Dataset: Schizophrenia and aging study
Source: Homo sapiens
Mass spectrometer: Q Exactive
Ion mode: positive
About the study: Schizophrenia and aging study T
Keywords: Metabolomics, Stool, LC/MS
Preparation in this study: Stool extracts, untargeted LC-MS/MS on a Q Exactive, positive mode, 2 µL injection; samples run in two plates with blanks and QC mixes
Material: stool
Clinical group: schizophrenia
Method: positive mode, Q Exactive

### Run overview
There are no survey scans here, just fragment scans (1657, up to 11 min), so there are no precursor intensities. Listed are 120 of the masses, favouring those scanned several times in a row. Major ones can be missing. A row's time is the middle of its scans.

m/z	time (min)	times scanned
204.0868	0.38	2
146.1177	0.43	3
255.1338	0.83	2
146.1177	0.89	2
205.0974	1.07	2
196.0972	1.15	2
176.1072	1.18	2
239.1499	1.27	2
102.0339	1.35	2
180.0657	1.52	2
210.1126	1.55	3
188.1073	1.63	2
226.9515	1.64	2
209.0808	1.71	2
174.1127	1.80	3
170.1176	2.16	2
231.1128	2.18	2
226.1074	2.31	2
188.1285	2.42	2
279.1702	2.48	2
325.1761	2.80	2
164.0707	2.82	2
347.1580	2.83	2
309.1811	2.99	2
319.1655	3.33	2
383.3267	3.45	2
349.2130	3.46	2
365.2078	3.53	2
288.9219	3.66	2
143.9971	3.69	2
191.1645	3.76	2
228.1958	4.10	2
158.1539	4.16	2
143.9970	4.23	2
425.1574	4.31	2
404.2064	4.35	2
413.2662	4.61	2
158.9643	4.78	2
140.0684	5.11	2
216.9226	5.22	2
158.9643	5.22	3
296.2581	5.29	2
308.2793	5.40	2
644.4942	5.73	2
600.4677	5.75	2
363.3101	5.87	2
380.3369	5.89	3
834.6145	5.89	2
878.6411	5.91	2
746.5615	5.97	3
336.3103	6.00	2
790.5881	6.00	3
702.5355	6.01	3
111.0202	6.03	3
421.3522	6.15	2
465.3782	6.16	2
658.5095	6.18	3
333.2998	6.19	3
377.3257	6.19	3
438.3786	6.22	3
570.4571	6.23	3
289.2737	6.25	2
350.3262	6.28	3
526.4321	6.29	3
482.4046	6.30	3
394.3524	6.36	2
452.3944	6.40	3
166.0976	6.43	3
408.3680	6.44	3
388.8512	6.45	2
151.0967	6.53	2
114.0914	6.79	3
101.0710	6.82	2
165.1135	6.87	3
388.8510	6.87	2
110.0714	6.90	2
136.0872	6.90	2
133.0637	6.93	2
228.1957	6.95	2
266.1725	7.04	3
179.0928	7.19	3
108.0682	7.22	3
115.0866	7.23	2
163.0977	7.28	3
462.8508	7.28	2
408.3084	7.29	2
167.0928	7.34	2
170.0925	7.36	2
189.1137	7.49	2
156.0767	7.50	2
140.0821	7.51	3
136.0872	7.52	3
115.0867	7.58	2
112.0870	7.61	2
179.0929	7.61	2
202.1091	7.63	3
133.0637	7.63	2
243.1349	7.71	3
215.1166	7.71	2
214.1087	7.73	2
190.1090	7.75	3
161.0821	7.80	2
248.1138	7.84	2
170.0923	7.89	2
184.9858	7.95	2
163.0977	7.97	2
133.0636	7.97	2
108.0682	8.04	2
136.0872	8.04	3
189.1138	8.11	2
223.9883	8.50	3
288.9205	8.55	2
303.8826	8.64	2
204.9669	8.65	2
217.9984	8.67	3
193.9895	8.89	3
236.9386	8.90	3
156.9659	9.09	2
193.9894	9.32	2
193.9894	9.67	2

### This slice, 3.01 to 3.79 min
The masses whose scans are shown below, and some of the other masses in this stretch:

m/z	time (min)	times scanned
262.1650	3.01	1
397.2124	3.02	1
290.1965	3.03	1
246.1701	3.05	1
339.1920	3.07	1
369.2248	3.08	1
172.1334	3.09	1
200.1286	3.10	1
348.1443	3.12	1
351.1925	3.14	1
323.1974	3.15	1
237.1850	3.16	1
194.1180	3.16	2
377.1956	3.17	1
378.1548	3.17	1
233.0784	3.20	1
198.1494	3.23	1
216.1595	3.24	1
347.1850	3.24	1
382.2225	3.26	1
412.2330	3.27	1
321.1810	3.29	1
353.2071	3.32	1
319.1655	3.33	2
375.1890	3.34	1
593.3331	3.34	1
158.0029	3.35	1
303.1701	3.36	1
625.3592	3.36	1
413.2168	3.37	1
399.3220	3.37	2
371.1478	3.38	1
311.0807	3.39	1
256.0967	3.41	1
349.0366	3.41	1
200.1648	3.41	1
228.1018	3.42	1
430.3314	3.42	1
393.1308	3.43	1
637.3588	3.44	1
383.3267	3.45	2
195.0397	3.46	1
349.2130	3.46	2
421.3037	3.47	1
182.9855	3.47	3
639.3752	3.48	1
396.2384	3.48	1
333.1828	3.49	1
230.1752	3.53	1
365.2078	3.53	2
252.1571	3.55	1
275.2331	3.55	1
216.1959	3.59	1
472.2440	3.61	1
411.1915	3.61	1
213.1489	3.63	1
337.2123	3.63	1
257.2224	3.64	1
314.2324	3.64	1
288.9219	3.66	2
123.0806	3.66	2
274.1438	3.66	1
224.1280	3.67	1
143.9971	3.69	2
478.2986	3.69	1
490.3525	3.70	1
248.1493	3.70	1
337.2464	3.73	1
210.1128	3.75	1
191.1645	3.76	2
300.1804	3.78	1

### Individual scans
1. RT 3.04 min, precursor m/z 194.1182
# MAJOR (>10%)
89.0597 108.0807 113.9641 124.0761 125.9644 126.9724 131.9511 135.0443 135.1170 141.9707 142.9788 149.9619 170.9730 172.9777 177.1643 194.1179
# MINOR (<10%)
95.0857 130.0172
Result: Tentative composition C11H16NO2+. A better scan would help confirm this.
Peak assignments:
194.1179 C11H16NO2+ (precursor)
135.1170 C10H15+ loss of CHNO2
135.0443 C8H7O2+ loss of C3H9N
124.0761 C7H10NO+ loss of C4H6O
108.0807 C7H10N+ loss of C4H6O2
95.0857 C7H11+ loss of C4H5NO2

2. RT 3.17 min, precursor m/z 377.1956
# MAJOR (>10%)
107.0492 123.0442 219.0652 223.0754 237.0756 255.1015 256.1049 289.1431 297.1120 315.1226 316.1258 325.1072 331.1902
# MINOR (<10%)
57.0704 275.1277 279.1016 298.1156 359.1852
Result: Tentative composition C21H29O6+.
Peak assignments:
359.1852 C21H27O5+ loss of H2O
331.1902 C20H27O4+ loss of CH2O2
315.1226 C18H19O5+
297.1120 C18H17O4+
289.1431 C17H21O4+ loss of C4H8O2
279.1016 C18H15O3+
275.1277 C16H19O4+
237.0756 C12H13O5+
219.0652 C12H11O4+
123.0442 C7H7O2+
107.0492 C7H7O+
57.0704 C4H9+

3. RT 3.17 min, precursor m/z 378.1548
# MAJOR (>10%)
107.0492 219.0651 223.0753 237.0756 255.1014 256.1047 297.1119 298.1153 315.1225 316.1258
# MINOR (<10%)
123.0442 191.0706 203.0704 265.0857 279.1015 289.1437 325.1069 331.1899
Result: C19H24NO7+; most likely C19H20O7 as [M+NH4]+. No structure assigned.
Peak assignments:
325.1069 C19H17O5+ loss of 2 H2O + NH3
315.1225 C18H19O5+ loss of CH5NO2
297.1119 C18H17O4+
279.1015 C18H15O3+
265.0857 C17H13O3+
255.1014 C16H15O3+
237.0756 C12H13O5+
219.0651 C12H11O4+
123.0442 C7H7O2+
107.0492 C7H7O+

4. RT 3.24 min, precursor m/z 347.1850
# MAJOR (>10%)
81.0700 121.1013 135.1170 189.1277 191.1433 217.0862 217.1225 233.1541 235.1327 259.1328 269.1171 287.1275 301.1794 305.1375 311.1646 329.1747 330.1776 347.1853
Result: Composition C20H27O5+; not identified further.
Peak assignments:
347.1853 C20H27O5+ (precursor)
329.1747 C20H25O4+ loss of H2O
311.1646 C20H23O3+ loss of 2 H2O
305.1375 C17H21O5+ loss of C3H6
301.1794 C19H25O3+ loss of CH2O2
287.1275 C17H19O4+ loss of C3H8O
269.1171 C17H17O3+
259.1328 C16H19O3+ loss of C4H8O2
235.1327 C14H19O3+
233.1541 C15H21O2+
217.1225 C14H17O2+
217.0862 C13H13O3+
191.1433 C13H19O+
189.1277 C13H17O+
135.1170 C10H15+
121.1013 C9H13+
81.0700 C6H9+

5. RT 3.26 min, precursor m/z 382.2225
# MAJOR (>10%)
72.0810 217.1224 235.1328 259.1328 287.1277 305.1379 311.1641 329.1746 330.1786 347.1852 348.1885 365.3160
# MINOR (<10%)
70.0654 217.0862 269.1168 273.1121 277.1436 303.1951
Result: Composition C20H32NO6+; not identified further.
Peak assignments:
347.1852 C20H27O5+ loss of H2O + NH3
329.1746 C20H25O4+ loss of 2 H2O + NH3
311.1641 C20H23O3+
305.1379 C17H21O5+
303.1951 C19H27O3+ loss of CH5NO3
287.1277 C17H19O4+
277.1436 C16H21O4+
269.1168 C17H17O3+
235.1328 C14H19O3+
217.1224 C14H17O2+

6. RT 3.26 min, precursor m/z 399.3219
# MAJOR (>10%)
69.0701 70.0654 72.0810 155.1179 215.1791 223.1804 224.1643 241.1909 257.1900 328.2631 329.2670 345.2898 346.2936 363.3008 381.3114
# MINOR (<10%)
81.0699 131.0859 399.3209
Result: C22H43N2O4+; most likely C22H42N2O4 as [M+H]+. No structure assigned.
Peak assignments:
399.3209 C22H43N2O4+ (precursor)
381.3114 C22H41N2O3+ loss of H2O
363.3008 C22H39N2O2+ loss of 2 H2O
345.2898 C22H37N2O+ loss of 3 H2O
328.2631 C22H34NO+
241.1909 C13H25N2O2+
224.1643 C13H22NO2+
223.1804 C13H23N2O+
215.1791 C16H23+
155.1179 C8H15N2O+
131.0859 C10H11+
81.0699 C6H9+
72.0810 C4H10N+
70.0654 C4H8N+
69.0701 C5H9+

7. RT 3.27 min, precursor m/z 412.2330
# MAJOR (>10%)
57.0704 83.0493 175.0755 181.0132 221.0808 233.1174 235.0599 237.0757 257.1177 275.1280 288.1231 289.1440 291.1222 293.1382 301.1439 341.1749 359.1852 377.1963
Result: C21H34NO7+; most likely C21H30O7 as [M+NH4]+. No structure assigned.
Peak assignments:
377.1963 C21H29O6+ loss of H2O + NH3
359.1852 C21H27O5+ loss of 2 H2O + NH3
341.1749 C21H25O4+
301.1439 C18H21O4+
293.1382 C16H21O5+
237.0757 C12H13O5+
233.1174 C14H17O3+
221.0808 C12H13O4+
181.0132 C8H5O5+
175.0755 C11H11O2+
83.0493 C5H7O+
57.0704 C4H9+

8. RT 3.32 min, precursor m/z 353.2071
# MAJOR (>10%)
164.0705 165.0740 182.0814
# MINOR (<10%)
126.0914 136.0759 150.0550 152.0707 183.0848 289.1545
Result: Tentative composition C18H29N2O5+.
Peak assignments:
289.1545 C16H21N2O3+
182.0814 C9H12NO3+
164.0705 C9H10NO2+
152.0707 C8H10NO2+
136.0759 C8H10NO+
126.0914 C7H12NO+

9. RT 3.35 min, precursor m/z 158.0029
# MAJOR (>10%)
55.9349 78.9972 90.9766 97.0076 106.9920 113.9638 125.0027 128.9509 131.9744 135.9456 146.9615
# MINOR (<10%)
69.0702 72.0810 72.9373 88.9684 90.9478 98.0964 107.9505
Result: Formula: undetermined. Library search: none.

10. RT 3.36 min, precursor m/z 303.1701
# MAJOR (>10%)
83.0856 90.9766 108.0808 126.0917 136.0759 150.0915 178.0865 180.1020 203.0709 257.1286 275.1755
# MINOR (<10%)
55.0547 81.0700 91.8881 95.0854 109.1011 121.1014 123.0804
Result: Composition C17H23N2O3+; not identified further.
Peak assignments:
275.1755 C16H23N2O2+ loss of CO
257.1286 C15H17N2O2+ loss of C2H6O
203.0709 C12H11O3+
180.1020 C10H14NO2+
178.0865 C10H12NO2+
150.0915 C9H12NO+
136.0759 C8H10NO+
126.0917 C7H12NO+
123.0804 C8H11O+
121.1014 C9H13+
109.1011 C8H13+
108.0808 C7H10N+
95.0854 C7H11+
83.0856 C6H11+
81.0700 C6H9+
55.0547 C4H7+

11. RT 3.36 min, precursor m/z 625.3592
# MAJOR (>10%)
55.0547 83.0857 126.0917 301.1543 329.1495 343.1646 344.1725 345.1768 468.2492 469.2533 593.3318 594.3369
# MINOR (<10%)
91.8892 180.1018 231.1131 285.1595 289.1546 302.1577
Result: C34H49N4O7+; most likely C34H48N4O7 as [M+H]+. No structure assigned. Class: Tetrapyrroles and derivatives.
Peak assignments:
593.3318 C33H45N4O6+ loss of CH4O
468.2492 C26H34N3O5+
344.1725 C19H24N2O4+•
343.1646 C19H23N2O4+
329.1495 C18H21N2O4+
301.1543 C17H21N2O3+
289.1546 C16H21N2O3+
285.1595 C17H21N2O2+
231.1131 C13H15N2O2+
180.1018 C10H14NO2+
126.0917 C7H12NO+
83.0857 C6H11+
55.0547 C4H7+

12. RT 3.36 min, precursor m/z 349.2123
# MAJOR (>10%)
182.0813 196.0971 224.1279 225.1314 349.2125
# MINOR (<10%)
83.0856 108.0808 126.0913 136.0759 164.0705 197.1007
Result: Tentative composition C19H29N2O4+. A better scan would help confirm this.
Peak assignments:
349.2125 C19H29N2O4+ (precursor)
224.1279 C12H18NO3+
196.0971 C10H14NO3+
182.0813 C9H12NO3+
164.0705 C9H10NO2+
126.0913 C7H12NO+
108.0808 C7H10N+

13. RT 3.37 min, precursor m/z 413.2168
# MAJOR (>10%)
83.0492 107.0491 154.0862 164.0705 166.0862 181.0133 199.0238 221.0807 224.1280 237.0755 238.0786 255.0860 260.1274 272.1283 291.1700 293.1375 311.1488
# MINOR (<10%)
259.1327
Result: Tentative composition C21H33O8+.
Peak assignments:
311.1488 C16H23O6+
293.1375 C16H21O5+
255.0860 C12H15O6+
237.0755 C12H13O5+
221.0807 C12H13O4+
199.0238 C8H7O6+
181.0133 C8H5O5+
107.0491 C7H7O+
83.0492 C5H7O+

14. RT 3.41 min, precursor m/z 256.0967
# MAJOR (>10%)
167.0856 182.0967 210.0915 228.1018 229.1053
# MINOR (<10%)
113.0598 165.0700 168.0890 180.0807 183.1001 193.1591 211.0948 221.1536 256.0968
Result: C15H14NO3+; most likely C15H13NO3 as [M+H]+. No structure assigned.
Peak assignments:
256.0968 C15H14NO3+ (precursor)
228.1018 C14H14NO2+ loss of CO
210.0915 C14H12NO+ loss of CH2O2
182.0967 C13H12N+ loss of C2H2O3
167.0856 C13H11+ loss of C2H3NO3
165.0700 C13H9+ loss of C2H5NO3
Structure candidates for C15H13NO3 [M+H]+, most likely first:
O=Cc1ccc2n1C(Cc1ccccc1)C(=O)OC2 0.31
none of these 0.69

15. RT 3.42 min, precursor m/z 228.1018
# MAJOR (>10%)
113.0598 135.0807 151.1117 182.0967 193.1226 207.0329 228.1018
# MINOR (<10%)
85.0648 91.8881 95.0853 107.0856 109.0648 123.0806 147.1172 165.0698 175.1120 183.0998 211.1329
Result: C14H14NO2+; most likely C14H13NO2 as [M+H]+. No structure assigned.
Peak assignments:
228.1018 C14H14NO2+ (precursor)
182.0967 C13H12N+ loss of CH2O2
165.0698 C13H9+ loss of CH5NO2
135.0807 C9H11O+ loss of C5H3NO
123.0806 C8H11O+
113.0598 C6H9O2+
109.0648 C7H9O+
107.0856 C8H11+
85.0648 C5H9O+
Structure candidates for C14H13NO2 [M+H]+, most likely first:
2-(4-anilinophenyl)acetic acid, O=C(O)Cc1ccc(Nc2ccccc2)cc1 0.10
none of these 0.90

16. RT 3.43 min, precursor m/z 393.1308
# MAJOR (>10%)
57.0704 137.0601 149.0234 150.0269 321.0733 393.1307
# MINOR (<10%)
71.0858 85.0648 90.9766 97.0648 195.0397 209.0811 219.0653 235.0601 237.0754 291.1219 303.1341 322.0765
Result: Tentative composition C21H22NaO6+.
Peak assignments:
393.1307 C21H22NaO6+ (precursor)
321.0733 C17H14NaO5+ loss of C4H8O
291.1219 C16H19O5+
237.0754 C12H13O5+
235.0601 C12H11O5+
219.0653 C12H11O4+
209.0811 C11H13O4+
149.0234 C8H5O3+
137.0601 C8H9O2+
97.0648 C6H9O+
85.0648 C5H9O+
71.0858 C5H11+
57.0704 C4H9+

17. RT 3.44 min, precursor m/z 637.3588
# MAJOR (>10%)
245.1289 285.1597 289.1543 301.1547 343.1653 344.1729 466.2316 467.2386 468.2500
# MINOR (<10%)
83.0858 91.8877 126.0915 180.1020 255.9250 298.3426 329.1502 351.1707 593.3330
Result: Fragments with one fitting formula: 126.0915 C7H12NO+, 83.0858 C6H11+. Formula: undetermined. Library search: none.

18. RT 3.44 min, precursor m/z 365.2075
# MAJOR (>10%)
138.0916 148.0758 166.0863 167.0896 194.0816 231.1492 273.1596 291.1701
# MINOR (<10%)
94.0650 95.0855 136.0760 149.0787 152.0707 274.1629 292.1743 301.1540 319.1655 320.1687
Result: Tentative composition C19H29N2O5+.
Peak assignments:
319.1655 C17H23N2O4+ loss of C2H6O
301.1540 C17H21N2O3+
291.1701 C16H23N2O3+ loss of C3H6O2
273.1596 C16H21N2O2+ loss of C3H8O3
231.1492 C14H19N2O+
194.0816 C10H12NO3+
166.0863 C9H12NO2+
148.0758 C9H10NO+
138.0916 C8H12NO+
136.0760 C8H10NO+
95.0855 C7H11+

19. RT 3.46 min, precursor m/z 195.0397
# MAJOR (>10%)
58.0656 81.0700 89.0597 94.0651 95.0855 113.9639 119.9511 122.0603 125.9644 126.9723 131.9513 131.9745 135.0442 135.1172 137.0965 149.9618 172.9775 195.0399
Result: Fragments with one fitting formula: 89.0597 C4H9O2+. Commonly read as 89.0597 (polyethylene glycol unit), though other structures fit. Formula: undetermined. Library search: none.

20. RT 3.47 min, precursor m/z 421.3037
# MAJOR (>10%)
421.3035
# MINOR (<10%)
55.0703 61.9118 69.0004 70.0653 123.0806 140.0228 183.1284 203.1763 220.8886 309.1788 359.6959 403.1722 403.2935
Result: C22H42N2NaO4+; most likely C22H42N2O4 as [M+Na]+. No structure assigned. This ion alone may not settle the call.
Peak assignments:
421.3035 C22H42N2NaO4+ (precursor)
403.2935 C22H40N2NaO3+ loss of H2O
309.1788 C14H26N2NaO4+
123.0806 C8H11O+
70.0653 C4H8N+

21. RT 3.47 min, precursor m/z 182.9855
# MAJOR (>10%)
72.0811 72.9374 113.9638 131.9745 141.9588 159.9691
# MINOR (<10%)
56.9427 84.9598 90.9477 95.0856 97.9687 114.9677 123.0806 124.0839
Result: Reads as inorganic or metal-containing ion.

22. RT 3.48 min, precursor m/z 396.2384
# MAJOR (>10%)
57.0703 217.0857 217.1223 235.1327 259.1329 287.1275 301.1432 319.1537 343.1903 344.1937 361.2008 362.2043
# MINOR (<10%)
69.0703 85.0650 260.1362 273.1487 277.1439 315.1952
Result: C21H34NO6+; most likely C21H30O6 as [M+NH4]+. No structure assigned.
Peak assignments:
361.2008 C21H29O5+ loss of H2O + NH3
343.1903 C21H27O4+ loss of 2 H2O + NH3
319.1537 C18H23O5+
315.1952 C20H27O3+
301.1432 C18H21O4+
277.1439 C16H21O4+
235.1327 C14H19O3+
217.1223 C14H17O2+
217.0857 C13H13O3+
85.0650 C5H9O+
69.0703 C5H9+
57.0703 C4H9+
Structure candidates for C21H30O6 [M+NH4]+, most likely first:
CC(C)CC(=O)C1=C(O)C23CC(C(C)(C)O)C(C)(C)C2CC(=O)C3(O)C1=O 0.15
CCC(C)C(=O)C1=C(O)C23CC(C(C)(C)O)C(C)(C)C2CC(=O)C3(O)C1=O 0.06
Isohumulinone A, CC(C)=C1CC2(O)C(CC3(O)C(O)=C(C(=O)CC(C)C)C(=O)C32O)C1(C)C 0.04
none of these 0.75

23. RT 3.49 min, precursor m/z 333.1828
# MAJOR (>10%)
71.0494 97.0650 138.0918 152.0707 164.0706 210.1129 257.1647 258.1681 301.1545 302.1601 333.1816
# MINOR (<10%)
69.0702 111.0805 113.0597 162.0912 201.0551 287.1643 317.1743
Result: Fragments with one fitting formula: 152.0707 C8H10NO2+, 138.0918 C8H12NO+, 113.0597 C6H9O2+, 111.0805 C7H11O+, 97.0650 C6H9O+, 71.0494 C4H7O+, 69.0702 C5H9+. Formula: undetermined. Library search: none.

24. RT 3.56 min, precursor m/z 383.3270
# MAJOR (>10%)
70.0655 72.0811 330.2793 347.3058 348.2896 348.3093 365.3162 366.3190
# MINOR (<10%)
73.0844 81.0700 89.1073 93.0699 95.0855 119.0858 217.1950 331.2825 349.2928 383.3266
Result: C22H43N2O3+; most likely C22H42N2O3 as [M+H]+. No structure assigned.
Peak assignments:
383.3266 C22H43N2O3+ (precursor)
365.3162 C22H41N2O2+ loss of H2O
348.2896 C22H38NO2+ loss of H2O + NH3
347.3058 C22H39N2O+ loss of 2 H2O
330.2793 C22H36NO+ loss of 2 H2O + NH3
119.0858 C9H11+
95.0855 C7H11+
93.0699 C7H9+
89.1073 C4H13N2+
81.0700 C6H9+
72.0811 C4H10N+
70.0655 C4H8N+

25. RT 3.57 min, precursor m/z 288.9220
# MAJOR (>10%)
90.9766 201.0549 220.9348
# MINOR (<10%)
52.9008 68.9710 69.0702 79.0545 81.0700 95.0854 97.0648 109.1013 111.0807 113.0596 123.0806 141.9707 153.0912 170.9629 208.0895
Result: Fragments with one fitting formula: 81.0700 C6H9+. Formula: undetermined. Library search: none.

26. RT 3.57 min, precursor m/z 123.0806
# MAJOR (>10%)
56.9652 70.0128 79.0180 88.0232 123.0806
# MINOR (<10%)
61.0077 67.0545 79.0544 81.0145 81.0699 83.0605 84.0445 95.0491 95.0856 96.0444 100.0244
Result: C8H11O+; most likely C8H10O as [M+H]+. No structure assigned.

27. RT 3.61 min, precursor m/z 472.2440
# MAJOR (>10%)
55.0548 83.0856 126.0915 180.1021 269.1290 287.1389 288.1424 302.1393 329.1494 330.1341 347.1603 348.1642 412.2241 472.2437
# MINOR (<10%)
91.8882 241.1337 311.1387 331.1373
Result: C25H34N3O6+; most likely C25H33N3O6 as [M+H]+. No structure assigned. Class: Tetrapyrroles and derivatives.
Peak assignments:
472.2437 C25H34N3O6+ (precursor)
412.2241 C23H30N3O4+ loss of C2H4O2
347.1603 C18H23N2O5+
330.1341 C18H20NO5+
329.1494 C18H21N2O4+
311.1387 C18H19N2O3+
302.1393 C17H20NO4+
287.1389 C16H19N2O3+
269.1290 C16H17N2O2+
241.1337 C15H17N2O+
180.1021 C10H14NO2+
126.0915 C7H12NO+
83.0856 C6H11+
55.0548 C4H7+

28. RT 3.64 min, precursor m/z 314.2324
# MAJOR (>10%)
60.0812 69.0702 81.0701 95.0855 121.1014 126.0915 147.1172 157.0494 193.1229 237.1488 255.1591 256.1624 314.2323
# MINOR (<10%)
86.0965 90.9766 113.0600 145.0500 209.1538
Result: Tentative composition C17H32NO4+.
Peak assignments:
314.2323 C17H32NO4+ (precursor)
255.1591 C14H23O4+ loss of C3H9N
237.1488 C14H21O3+
209.1538 C13H21O2+
157.0494 C7H9O4+
147.1172 C11H15+
145.0500 C6H9O4+
126.0915 C7H12NO+
121.1014 C9H13+
113.0600 C6H9O2+
95.0855 C7H11+
86.0965 C5H12N+
81.0701 C6H9+
69.0702 C5H9+
60.0812 C3H10N+

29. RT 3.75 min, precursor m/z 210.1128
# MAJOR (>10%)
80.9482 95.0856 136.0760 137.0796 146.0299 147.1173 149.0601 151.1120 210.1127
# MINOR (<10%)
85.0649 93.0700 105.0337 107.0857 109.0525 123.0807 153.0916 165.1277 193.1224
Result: C11H16NO3+; most likely C11H15NO3 as [M+H]+. No structure assigned.
Peak assignments:
210.1127 C11H16NO3+ (precursor)
153.0916 C9H13O2+ loss of C2H3NO
151.1120 C10H15O+ loss of CHNO2
149.0601 C9H9O2+ loss of C2H7NO
136.0760 C8H10NO+ loss of C3H6O2
123.0807 C8H11O+ loss of C3H5NO2
107.0857 C8H11+
105.0337 C7H5O+
95.0856 C7H11+
93.0700 C7H9+
85.0649 C5H9O+
Structure candidates for C11H15NO3 [M+H]+, most likely first:
ethyl 2-(4-hydroxyanilino)propanoate, CCOC(=O)C(C)Nc1ccc(O)cc1 0.21
p-Lactophenetide, CCOc1ccc(NC(=O)C(C)O)cc1 0.04
none of these 0.75

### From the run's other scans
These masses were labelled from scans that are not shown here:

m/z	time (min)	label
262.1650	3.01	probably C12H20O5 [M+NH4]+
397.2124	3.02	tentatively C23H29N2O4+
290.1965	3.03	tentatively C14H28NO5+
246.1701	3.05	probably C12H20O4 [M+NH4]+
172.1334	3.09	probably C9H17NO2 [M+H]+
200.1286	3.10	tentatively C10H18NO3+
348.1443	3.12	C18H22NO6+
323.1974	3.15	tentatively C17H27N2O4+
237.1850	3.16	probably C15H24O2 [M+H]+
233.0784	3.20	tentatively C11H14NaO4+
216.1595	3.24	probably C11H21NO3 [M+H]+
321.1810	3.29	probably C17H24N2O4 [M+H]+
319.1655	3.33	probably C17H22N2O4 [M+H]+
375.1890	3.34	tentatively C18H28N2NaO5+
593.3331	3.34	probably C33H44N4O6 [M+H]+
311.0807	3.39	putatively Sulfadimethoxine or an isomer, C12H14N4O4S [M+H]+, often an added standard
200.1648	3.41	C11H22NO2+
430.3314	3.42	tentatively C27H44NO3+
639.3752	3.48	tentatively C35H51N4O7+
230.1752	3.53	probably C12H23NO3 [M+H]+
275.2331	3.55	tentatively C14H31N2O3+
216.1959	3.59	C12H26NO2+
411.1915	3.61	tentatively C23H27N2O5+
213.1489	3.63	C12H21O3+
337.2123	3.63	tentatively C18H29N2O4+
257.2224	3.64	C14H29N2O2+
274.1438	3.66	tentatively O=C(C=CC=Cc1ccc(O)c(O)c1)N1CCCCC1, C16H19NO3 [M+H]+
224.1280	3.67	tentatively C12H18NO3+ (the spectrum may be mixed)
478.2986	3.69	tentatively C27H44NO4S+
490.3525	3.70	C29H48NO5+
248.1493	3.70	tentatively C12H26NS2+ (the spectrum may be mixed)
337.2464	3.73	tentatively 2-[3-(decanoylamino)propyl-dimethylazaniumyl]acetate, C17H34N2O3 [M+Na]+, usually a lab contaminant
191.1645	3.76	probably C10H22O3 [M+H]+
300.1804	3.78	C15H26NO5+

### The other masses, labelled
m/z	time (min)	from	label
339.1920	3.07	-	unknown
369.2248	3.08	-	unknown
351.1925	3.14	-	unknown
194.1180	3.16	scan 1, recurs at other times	tentatively C11H16NO2+ (perhaps background, or a peak's tail)
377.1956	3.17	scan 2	tentatively C21H29O6+
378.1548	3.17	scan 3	probably C19H20O7 [M+NH4]+
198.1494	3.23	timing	probably [M+H-H2O]+ of the molecule that gives 216.1595 (C11H21NO3)
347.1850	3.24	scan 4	C20H27O5+
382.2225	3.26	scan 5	C20H32NO6+
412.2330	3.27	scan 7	probably C21H30O7 [M+NH4]+
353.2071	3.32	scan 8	tentatively C18H29N2O5+
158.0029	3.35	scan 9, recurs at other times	unknown (perhaps background, or a peak's tail)
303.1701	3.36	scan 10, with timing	probably [M+H-H2O]+ of the molecule that gives 321.1810 (C17H24N2O4)
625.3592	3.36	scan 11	probably C34H48N4O7 [M+H]+
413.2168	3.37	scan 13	tentatively C21H33O8+
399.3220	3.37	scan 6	probably C22H42N2O4 [M+H]+
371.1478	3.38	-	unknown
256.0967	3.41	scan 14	probably C15H13NO3 [M+H]+
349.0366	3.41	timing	probably [M+K]+ of the molecule that gives 311.0807 (putatively Sulfadimethoxine or an isomer), often an added standard
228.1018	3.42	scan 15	probably C14H13NO2 [M+H]+
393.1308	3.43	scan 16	tentatively C21H22NaO6+
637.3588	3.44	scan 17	unknown
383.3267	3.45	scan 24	probably C22H42N2O3 [M+H]+
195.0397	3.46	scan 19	unknown
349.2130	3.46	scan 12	tentatively C19H29N2O4+
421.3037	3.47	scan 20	probably C22H42N2O4 [M+Na]+
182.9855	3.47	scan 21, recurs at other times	probably an inorganic or metal-containing ion (perhaps background, or a peak's tail)
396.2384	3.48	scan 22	probably C21H30O6 [M+NH4]+
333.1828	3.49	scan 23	unknown
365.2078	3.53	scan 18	tentatively C19H29N2O5+
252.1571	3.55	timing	probably [M+Na]+ of the molecule that gives 230.1752 (C12H23NO3)
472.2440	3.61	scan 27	probably C25H33N3O6 [M+H]+
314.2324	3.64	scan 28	tentatively C17H32NO4+
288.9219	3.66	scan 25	unknown
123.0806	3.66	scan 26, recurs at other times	probably C8H10O [M+H]+ (perhaps background, or a peak's tail)
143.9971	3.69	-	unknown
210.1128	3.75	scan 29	probably C11H15NO3 [M+H]+

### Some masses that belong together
- At 3.24 min, 2 masses probably come from one molecule, C11H21NO3: 216.1595 [M+H]+ and 198.1494 [M+H-H2O]+.
- At 3.29 min, 2 masses probably come from one molecule, C17H24N2O4: 321.1810 [M+H]+ and 303.1701 [M+H-H2O]+.
- At 3.39 min, 2 masses probably come from one molecule, putatively Sulfadimethoxine or an isomer (C12H14N4O4S), often an added standard: 311.0807 [M+H]+ and 349.0366 [M+K]+.
- At 3.53 min, 2 masses probably come from one molecule, C12H23NO3: 230.1752 [M+H]+ and 252.1571 [M+Na]+.